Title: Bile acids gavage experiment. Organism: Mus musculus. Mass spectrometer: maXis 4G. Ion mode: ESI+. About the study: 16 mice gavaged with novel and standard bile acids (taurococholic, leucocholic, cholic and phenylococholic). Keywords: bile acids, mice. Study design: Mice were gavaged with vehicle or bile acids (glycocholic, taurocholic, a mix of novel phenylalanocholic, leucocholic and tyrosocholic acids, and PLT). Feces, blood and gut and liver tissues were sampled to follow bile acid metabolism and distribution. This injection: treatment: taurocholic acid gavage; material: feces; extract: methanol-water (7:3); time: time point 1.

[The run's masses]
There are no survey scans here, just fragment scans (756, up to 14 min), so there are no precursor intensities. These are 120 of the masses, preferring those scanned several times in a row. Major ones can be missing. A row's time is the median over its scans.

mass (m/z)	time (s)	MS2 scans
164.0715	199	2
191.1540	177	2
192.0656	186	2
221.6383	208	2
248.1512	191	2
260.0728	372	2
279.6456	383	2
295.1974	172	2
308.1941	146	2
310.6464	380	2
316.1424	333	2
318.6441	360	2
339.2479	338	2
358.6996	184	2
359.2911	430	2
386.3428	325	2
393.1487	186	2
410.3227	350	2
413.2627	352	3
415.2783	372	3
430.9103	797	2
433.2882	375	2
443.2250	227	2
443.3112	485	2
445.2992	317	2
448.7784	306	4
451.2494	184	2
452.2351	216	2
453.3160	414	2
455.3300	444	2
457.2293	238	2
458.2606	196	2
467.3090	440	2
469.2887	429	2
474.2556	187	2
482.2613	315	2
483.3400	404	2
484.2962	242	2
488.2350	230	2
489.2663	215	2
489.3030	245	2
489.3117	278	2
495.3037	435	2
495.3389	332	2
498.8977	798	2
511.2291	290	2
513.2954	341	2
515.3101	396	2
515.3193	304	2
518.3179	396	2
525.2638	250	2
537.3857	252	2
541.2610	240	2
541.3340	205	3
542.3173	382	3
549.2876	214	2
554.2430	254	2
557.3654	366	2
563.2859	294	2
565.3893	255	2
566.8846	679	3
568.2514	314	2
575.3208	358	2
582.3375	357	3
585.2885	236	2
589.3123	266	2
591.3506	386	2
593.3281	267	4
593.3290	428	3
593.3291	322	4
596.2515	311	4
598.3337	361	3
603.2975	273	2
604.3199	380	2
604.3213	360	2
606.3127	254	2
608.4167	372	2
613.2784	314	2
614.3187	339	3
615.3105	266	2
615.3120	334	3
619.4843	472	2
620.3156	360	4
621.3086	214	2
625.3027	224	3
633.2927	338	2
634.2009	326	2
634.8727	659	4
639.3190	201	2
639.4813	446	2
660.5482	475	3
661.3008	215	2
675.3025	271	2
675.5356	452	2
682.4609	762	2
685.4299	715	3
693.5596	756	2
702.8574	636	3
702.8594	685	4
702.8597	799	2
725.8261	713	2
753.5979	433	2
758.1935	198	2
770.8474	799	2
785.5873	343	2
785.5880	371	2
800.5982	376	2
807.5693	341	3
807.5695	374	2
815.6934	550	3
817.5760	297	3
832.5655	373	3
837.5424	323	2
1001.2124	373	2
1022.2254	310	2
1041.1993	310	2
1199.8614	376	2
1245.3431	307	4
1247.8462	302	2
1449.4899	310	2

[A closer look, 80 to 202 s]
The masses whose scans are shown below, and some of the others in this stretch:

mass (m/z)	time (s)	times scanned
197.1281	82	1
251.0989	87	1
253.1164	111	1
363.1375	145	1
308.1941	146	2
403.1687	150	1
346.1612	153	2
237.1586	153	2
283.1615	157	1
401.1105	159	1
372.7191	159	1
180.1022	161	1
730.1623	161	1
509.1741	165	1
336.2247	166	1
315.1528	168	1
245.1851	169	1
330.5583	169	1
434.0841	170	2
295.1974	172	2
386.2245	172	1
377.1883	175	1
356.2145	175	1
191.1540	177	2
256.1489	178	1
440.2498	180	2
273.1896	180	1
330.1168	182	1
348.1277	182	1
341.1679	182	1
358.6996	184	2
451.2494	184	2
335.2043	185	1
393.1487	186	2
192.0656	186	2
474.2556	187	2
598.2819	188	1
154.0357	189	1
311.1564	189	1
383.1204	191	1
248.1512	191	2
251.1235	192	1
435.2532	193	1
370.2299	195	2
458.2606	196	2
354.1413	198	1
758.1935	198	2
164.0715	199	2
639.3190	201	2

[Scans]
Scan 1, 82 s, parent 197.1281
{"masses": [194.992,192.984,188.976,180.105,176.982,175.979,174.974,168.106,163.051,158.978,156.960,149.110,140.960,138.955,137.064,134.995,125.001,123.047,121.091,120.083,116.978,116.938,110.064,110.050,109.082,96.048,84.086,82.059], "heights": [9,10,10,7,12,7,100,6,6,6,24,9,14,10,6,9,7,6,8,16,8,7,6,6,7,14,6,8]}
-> Ion formula probably C10H17N2O2+. This spectrum alone may not be enough to confirm it. Some main peaks are unassigned, so the spectrum may be mixed.

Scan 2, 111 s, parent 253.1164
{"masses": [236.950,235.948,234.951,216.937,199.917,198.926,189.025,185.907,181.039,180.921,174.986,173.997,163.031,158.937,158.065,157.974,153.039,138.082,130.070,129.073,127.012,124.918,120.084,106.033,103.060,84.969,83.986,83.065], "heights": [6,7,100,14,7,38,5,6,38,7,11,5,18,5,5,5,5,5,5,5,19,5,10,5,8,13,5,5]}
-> The ion is C12H17N2O4+. This scan alone may not settle the call. Some main peaks are unassigned, so the spectrum may be mixed.

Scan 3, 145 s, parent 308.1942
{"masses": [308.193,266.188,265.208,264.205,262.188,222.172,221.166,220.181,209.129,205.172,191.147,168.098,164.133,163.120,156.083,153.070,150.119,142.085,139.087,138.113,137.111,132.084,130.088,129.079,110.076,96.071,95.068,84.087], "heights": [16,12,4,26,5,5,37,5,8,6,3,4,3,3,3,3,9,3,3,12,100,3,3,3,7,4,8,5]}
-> Ion formula probably C16H26N3O3+. This scan alone may not settle the call. Some main peaks are unassigned, so the spectrum may be mixed.

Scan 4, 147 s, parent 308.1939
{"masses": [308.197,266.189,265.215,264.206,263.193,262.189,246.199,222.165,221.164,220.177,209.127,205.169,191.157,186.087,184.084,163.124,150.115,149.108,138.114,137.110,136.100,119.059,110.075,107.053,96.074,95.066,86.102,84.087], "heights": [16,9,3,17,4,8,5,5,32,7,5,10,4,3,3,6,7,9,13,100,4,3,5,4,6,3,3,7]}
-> Ion formula probably C16H26N3O3+. This scan alone may not settle the call. Some main peaks are unassigned, so the spectrum may be mixed.

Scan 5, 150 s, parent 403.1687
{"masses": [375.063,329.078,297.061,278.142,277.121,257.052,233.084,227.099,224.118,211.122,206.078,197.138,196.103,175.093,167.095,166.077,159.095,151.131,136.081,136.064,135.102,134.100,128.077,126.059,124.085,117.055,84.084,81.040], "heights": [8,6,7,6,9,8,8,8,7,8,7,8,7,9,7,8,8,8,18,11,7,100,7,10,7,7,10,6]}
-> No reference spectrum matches. No formula scored well. Low-mass fragments fit 117.055 C5H9O3+.

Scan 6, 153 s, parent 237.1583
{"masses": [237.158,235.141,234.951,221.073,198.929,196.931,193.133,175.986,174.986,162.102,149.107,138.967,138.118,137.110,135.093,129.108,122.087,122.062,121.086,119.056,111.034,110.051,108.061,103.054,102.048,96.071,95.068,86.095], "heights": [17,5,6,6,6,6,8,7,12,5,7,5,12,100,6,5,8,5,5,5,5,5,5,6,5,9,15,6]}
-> Ion formula probably C13H21N2O2+. Some main peaks are unassigned, so the spectrum may be mixed.

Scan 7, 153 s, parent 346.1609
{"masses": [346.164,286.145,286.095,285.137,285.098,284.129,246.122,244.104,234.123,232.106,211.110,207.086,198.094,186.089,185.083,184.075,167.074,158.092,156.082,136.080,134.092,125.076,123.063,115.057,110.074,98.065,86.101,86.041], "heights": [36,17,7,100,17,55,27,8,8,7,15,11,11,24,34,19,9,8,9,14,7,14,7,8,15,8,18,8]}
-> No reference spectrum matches. No formula scored well. Low-mass fragments fit 156.082 C11H10N+.

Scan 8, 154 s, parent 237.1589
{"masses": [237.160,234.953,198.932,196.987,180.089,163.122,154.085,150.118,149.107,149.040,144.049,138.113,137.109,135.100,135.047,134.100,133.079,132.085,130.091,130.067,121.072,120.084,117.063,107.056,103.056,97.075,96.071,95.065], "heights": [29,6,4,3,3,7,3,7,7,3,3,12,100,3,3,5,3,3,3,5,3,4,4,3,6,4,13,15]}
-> Ion formula probably C13H21N2O2+. Some main peaks are unassigned, so the spectrum may be mixed.

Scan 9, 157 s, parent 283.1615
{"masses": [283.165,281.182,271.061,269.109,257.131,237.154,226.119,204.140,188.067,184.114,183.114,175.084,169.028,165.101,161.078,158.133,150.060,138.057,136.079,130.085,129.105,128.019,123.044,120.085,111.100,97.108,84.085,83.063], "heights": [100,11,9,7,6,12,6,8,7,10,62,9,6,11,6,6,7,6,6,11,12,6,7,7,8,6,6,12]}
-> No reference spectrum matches. Tentative formulas, best first: C14H23N2O4+, score 0.21.

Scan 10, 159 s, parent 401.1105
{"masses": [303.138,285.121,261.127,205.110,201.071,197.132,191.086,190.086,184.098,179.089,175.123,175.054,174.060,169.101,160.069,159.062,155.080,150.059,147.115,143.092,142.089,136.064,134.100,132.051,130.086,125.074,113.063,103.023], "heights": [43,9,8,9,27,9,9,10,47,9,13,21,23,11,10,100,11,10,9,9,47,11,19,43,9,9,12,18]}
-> Ion formula probably C13H26N2O8PS+.

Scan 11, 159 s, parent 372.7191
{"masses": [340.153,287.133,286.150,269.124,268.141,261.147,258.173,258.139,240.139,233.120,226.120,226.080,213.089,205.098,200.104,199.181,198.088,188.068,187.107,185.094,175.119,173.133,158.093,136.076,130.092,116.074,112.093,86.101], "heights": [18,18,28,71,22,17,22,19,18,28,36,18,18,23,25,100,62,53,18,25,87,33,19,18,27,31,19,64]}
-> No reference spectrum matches. No formula scored well. Low-mass fragments fit 136.076 C8H10NO+. Possible markers: 136.076 (tyrosine immonium).

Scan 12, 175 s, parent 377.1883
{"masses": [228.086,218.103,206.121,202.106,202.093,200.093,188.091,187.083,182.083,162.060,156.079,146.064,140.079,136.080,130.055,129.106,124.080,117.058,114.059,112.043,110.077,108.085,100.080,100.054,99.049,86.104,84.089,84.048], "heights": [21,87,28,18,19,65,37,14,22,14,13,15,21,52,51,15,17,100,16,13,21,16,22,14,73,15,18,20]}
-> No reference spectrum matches. No formula scored well.

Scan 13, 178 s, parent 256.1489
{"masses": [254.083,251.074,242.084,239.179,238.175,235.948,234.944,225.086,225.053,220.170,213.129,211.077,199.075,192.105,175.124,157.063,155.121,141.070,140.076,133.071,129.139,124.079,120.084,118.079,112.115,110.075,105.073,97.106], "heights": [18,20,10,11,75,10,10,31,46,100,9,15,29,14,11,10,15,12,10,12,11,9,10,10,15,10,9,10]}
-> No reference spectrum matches. No formula scored well. Low-mass fragments fit 129.139 C7H17N2+.

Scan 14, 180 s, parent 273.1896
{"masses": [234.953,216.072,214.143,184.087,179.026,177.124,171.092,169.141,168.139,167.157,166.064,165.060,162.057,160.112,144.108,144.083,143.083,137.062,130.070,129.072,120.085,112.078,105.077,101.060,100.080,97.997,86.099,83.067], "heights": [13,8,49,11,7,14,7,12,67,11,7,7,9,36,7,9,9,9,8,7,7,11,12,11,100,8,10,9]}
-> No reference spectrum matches. No formula scored well.

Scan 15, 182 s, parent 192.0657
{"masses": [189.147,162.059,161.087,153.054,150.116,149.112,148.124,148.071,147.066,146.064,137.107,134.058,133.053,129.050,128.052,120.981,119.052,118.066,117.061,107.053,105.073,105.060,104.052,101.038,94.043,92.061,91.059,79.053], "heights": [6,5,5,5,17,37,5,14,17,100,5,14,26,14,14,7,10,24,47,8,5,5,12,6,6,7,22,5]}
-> Ion formula probably C10H10NO3+. This scan alone may not settle the call.

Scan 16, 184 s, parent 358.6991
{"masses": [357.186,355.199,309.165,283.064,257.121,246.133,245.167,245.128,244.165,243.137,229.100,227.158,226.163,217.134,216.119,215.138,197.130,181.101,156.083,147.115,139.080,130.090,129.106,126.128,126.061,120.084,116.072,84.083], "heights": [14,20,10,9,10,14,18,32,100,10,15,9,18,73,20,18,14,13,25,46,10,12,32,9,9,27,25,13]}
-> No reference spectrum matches. No formula scored well. Low-mass fragments fit 126.128 C8H16N+.

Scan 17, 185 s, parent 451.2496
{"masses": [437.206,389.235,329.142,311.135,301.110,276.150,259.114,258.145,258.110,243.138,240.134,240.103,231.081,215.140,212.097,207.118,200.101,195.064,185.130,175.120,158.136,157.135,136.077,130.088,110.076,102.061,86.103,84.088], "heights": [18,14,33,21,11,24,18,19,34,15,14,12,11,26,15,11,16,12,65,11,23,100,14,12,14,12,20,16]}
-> C20H36N4NaO6+; most likely C20H36N4O6 as [M+Na]+. No structure assigned. This ion alone may not settle the call. (p = 0.80)

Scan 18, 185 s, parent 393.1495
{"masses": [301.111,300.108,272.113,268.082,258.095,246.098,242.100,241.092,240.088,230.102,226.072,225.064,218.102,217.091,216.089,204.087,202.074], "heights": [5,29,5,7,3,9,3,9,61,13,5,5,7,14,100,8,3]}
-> [M+H]+ of C16H20N6O6; best candidate, uncertain: COC(=O)NC(C(=O)OC)C(O)Cc1c(C)nc2n(C)c3nc[nH]c3c(=O)n12. (p = 0.64).
Candidates for C16H20N6O6 [M+H]+, with the chance of each: COC(=O)NC(C(=O)OC)C(O)Cc1c(C)nc2n(C)c3nc[nH]c3c(=O)n12, p=64%; COC(=O)NC(CC(O)c1c(C)nc2n(C)c3nc[nH]c3c(=O)n12)C(=O)OC (in silico), p=3%; not listed, p=33%

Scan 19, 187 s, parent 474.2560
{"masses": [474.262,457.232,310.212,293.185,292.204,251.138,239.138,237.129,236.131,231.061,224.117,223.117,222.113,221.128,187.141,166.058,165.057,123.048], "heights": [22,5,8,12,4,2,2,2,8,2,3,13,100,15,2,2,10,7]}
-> [M+H]+ of C25H35N3O6, probably Di-dihydrocaffeoyl spermidine, O=C(CCc1ccc(O)c(O)c1)NCCCCNCCCNC(=O)CCc1ccc(O)c(O)c1. (p = 0.75). Class: Phenols.
Candidates for C25H35N3O6 [M+H]+, with the chance of each: Di-dihydrocaffeoyl spermidine, O=C(CCc1ccc(O)c(O)c1)NCCCCNCCCNC(=O)CCc1ccc(O)c(O)c1, p=75%; NCCCCN(CCCNC(=O)CCc1ccc(O)c(O)c1)C(=O)CCc1ccc(O)c(O)c1, p=6%; NCCCNCCCCN(C(=O)CCc1ccc(O)c(O)c1)C(=O)CCc1ccc(O)c(O)c1, p=3%; NCCCN(CCCCNC(=O)CCc1ccc(O)c(O)c1)C(=O)CCc1ccc(O)c(O)c1, p=3%; not listed, p=13%

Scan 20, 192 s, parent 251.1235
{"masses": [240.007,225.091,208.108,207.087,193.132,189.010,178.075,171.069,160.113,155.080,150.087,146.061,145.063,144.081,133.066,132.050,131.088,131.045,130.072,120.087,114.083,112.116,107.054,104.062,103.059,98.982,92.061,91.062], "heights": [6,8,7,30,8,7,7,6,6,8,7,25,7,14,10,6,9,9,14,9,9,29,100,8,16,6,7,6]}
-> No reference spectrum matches. No formula scored well. Low-mass fragments fit 160.113 C11H14N+, 144.081 C10H10N+.

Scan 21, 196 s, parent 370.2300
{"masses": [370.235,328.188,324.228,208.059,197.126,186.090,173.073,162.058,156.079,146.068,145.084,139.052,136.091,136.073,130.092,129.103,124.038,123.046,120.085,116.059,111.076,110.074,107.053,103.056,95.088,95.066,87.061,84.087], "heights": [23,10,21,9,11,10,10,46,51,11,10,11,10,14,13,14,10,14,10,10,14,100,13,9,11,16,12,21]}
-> Ion formula probably C18H32N3O5+. Some main peaks are unassigned, so the spectrum may be mixed.

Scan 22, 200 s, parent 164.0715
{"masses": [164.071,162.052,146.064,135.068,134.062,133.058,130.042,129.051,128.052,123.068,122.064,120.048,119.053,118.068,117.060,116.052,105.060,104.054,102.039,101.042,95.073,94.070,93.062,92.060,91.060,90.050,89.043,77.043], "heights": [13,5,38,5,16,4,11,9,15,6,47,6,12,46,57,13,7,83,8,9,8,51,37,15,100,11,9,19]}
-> Ion formula probably C6H14NO2S+. This spectrum alone may not be enough to confirm it. (p = 0.70)

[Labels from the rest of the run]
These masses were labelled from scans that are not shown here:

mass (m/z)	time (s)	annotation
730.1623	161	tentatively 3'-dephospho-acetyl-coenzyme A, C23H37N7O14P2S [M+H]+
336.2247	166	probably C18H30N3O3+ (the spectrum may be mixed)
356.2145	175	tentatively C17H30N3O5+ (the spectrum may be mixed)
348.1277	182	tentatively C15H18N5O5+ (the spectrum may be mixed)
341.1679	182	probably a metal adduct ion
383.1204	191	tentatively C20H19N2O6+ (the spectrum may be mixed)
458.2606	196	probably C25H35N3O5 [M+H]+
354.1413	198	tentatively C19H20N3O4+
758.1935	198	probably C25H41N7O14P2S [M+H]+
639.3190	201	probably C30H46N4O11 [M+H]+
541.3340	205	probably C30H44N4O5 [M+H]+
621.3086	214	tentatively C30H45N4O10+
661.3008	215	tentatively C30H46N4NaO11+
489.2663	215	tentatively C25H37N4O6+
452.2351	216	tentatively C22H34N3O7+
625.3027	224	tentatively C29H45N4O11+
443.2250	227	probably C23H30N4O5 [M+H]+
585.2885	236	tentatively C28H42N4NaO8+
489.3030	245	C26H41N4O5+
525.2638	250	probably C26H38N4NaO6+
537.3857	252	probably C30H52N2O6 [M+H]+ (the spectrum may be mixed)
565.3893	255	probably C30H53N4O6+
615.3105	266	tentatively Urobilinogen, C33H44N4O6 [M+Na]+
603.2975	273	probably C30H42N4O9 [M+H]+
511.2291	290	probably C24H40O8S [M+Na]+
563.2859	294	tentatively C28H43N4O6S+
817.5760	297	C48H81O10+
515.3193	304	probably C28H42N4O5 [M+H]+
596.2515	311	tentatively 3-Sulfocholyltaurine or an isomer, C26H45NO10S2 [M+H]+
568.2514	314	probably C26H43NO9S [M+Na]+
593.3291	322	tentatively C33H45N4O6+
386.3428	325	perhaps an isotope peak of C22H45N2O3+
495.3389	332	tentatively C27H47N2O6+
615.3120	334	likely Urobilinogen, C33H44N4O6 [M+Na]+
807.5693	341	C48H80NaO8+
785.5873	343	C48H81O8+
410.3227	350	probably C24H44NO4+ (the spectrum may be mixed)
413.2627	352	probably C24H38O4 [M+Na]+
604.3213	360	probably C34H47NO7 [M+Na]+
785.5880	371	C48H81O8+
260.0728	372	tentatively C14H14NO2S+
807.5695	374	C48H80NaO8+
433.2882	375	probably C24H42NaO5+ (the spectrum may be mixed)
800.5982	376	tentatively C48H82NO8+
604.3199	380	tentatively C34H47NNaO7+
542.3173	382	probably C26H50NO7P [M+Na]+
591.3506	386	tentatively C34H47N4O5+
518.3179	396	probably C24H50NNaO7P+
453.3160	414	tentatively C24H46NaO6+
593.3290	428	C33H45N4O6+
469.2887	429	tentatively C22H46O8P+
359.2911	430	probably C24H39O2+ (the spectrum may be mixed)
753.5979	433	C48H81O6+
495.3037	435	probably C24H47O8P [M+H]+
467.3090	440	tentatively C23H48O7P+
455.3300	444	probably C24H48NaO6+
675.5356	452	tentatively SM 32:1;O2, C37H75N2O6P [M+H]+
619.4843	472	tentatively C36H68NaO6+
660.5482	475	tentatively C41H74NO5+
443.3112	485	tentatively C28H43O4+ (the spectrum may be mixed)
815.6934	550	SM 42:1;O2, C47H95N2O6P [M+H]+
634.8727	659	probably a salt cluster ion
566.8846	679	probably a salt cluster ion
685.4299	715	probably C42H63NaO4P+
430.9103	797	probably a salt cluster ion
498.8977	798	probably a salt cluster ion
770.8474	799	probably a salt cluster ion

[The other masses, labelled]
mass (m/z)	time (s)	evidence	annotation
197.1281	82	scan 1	tentatively C10H17N2O2+ (the spectrum may be mixed)
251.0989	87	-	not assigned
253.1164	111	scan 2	probably C12H17N2O4+ (the spectrum may be mixed)
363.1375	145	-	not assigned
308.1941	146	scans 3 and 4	tentatively C16H26N3O3+ (the spectrum may be mixed)
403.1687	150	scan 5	not assigned
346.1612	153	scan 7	not assigned
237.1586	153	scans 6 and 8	tentatively C13H21N2O2+ (the spectrum may be mixed)
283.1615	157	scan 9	not assigned
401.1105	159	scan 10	tentatively C13H26N2O8PS+
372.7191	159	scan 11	not assigned
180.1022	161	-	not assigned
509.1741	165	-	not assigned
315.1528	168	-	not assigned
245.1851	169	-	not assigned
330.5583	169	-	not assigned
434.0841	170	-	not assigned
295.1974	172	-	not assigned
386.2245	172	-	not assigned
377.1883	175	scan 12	not assigned
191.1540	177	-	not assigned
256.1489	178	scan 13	not assigned
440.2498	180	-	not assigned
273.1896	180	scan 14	not assigned
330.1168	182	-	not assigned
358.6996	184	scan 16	not assigned
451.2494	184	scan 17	probably C20H36N4O6 [M+Na]+
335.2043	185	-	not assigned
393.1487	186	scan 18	tentatively COC(=O)NC(C(=O)OC)C(O)Cc1c(C)nc2n(C)c3nc[nH]c3c(=O)n12, C16H20N6O6 [M+H]+
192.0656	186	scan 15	tentatively C10H10NO3+
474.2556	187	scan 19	likely Di-dihydrocaffeoyl spermidine, C25H35N3O6 [M+H]+
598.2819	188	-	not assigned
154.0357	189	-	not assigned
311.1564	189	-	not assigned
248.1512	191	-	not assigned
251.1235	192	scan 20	not assigned
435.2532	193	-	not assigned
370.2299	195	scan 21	tentatively C18H32N3O5+ (the spectrum may be mixed)
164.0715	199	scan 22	tentatively C6H14NO2S+
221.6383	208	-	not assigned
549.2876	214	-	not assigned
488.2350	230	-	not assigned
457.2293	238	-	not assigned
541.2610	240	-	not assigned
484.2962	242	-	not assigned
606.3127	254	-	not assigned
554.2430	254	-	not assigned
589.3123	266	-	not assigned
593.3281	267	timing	probably [M+H]+ of the molecule that gives 615.3105 (tentatively Urobilinogen)
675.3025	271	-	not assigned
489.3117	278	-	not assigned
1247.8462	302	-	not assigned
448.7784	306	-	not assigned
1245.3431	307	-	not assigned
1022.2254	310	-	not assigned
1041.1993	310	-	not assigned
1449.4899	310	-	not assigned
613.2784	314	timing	probably [M+NH4]+ of the molecule that gives 596.2515 (tentatively 3-Sulfocholyltaurine or an isomer)
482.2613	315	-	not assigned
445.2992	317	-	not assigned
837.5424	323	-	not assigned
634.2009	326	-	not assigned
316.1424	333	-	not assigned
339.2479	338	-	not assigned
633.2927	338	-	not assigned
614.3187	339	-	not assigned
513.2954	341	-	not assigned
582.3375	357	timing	probably [M+H]+ of the molecule that gives 604.3213 (C34H47NO7)
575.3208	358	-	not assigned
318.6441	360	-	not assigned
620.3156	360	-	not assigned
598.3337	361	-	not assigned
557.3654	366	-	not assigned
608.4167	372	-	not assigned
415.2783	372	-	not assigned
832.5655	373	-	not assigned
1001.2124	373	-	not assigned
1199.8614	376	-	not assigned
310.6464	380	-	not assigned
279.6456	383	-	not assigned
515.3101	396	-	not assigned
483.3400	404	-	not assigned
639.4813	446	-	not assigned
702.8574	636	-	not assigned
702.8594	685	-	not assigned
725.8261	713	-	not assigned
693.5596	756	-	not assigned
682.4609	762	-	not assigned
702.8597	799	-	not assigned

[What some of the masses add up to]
- At 266 s, 2 masses probably come from one molecule, tentatively Urobilinogen (C33H44N4O6): 615.3105 [M+Na]+ and 593.3281 [M+H]+.
- At 311 s, 2 masses probably come from one molecule, tentatively 3-Sulfocholyltaurine or an isomer (C26H45NO10S2): 596.2515 [M+H]+ and 613.2784 [M+NH4]+.
- At 360 s, 2 masses probably come from one molecule, C34H47NO7: 604.3213 [M+Na]+ and 582.3375 [M+H]+.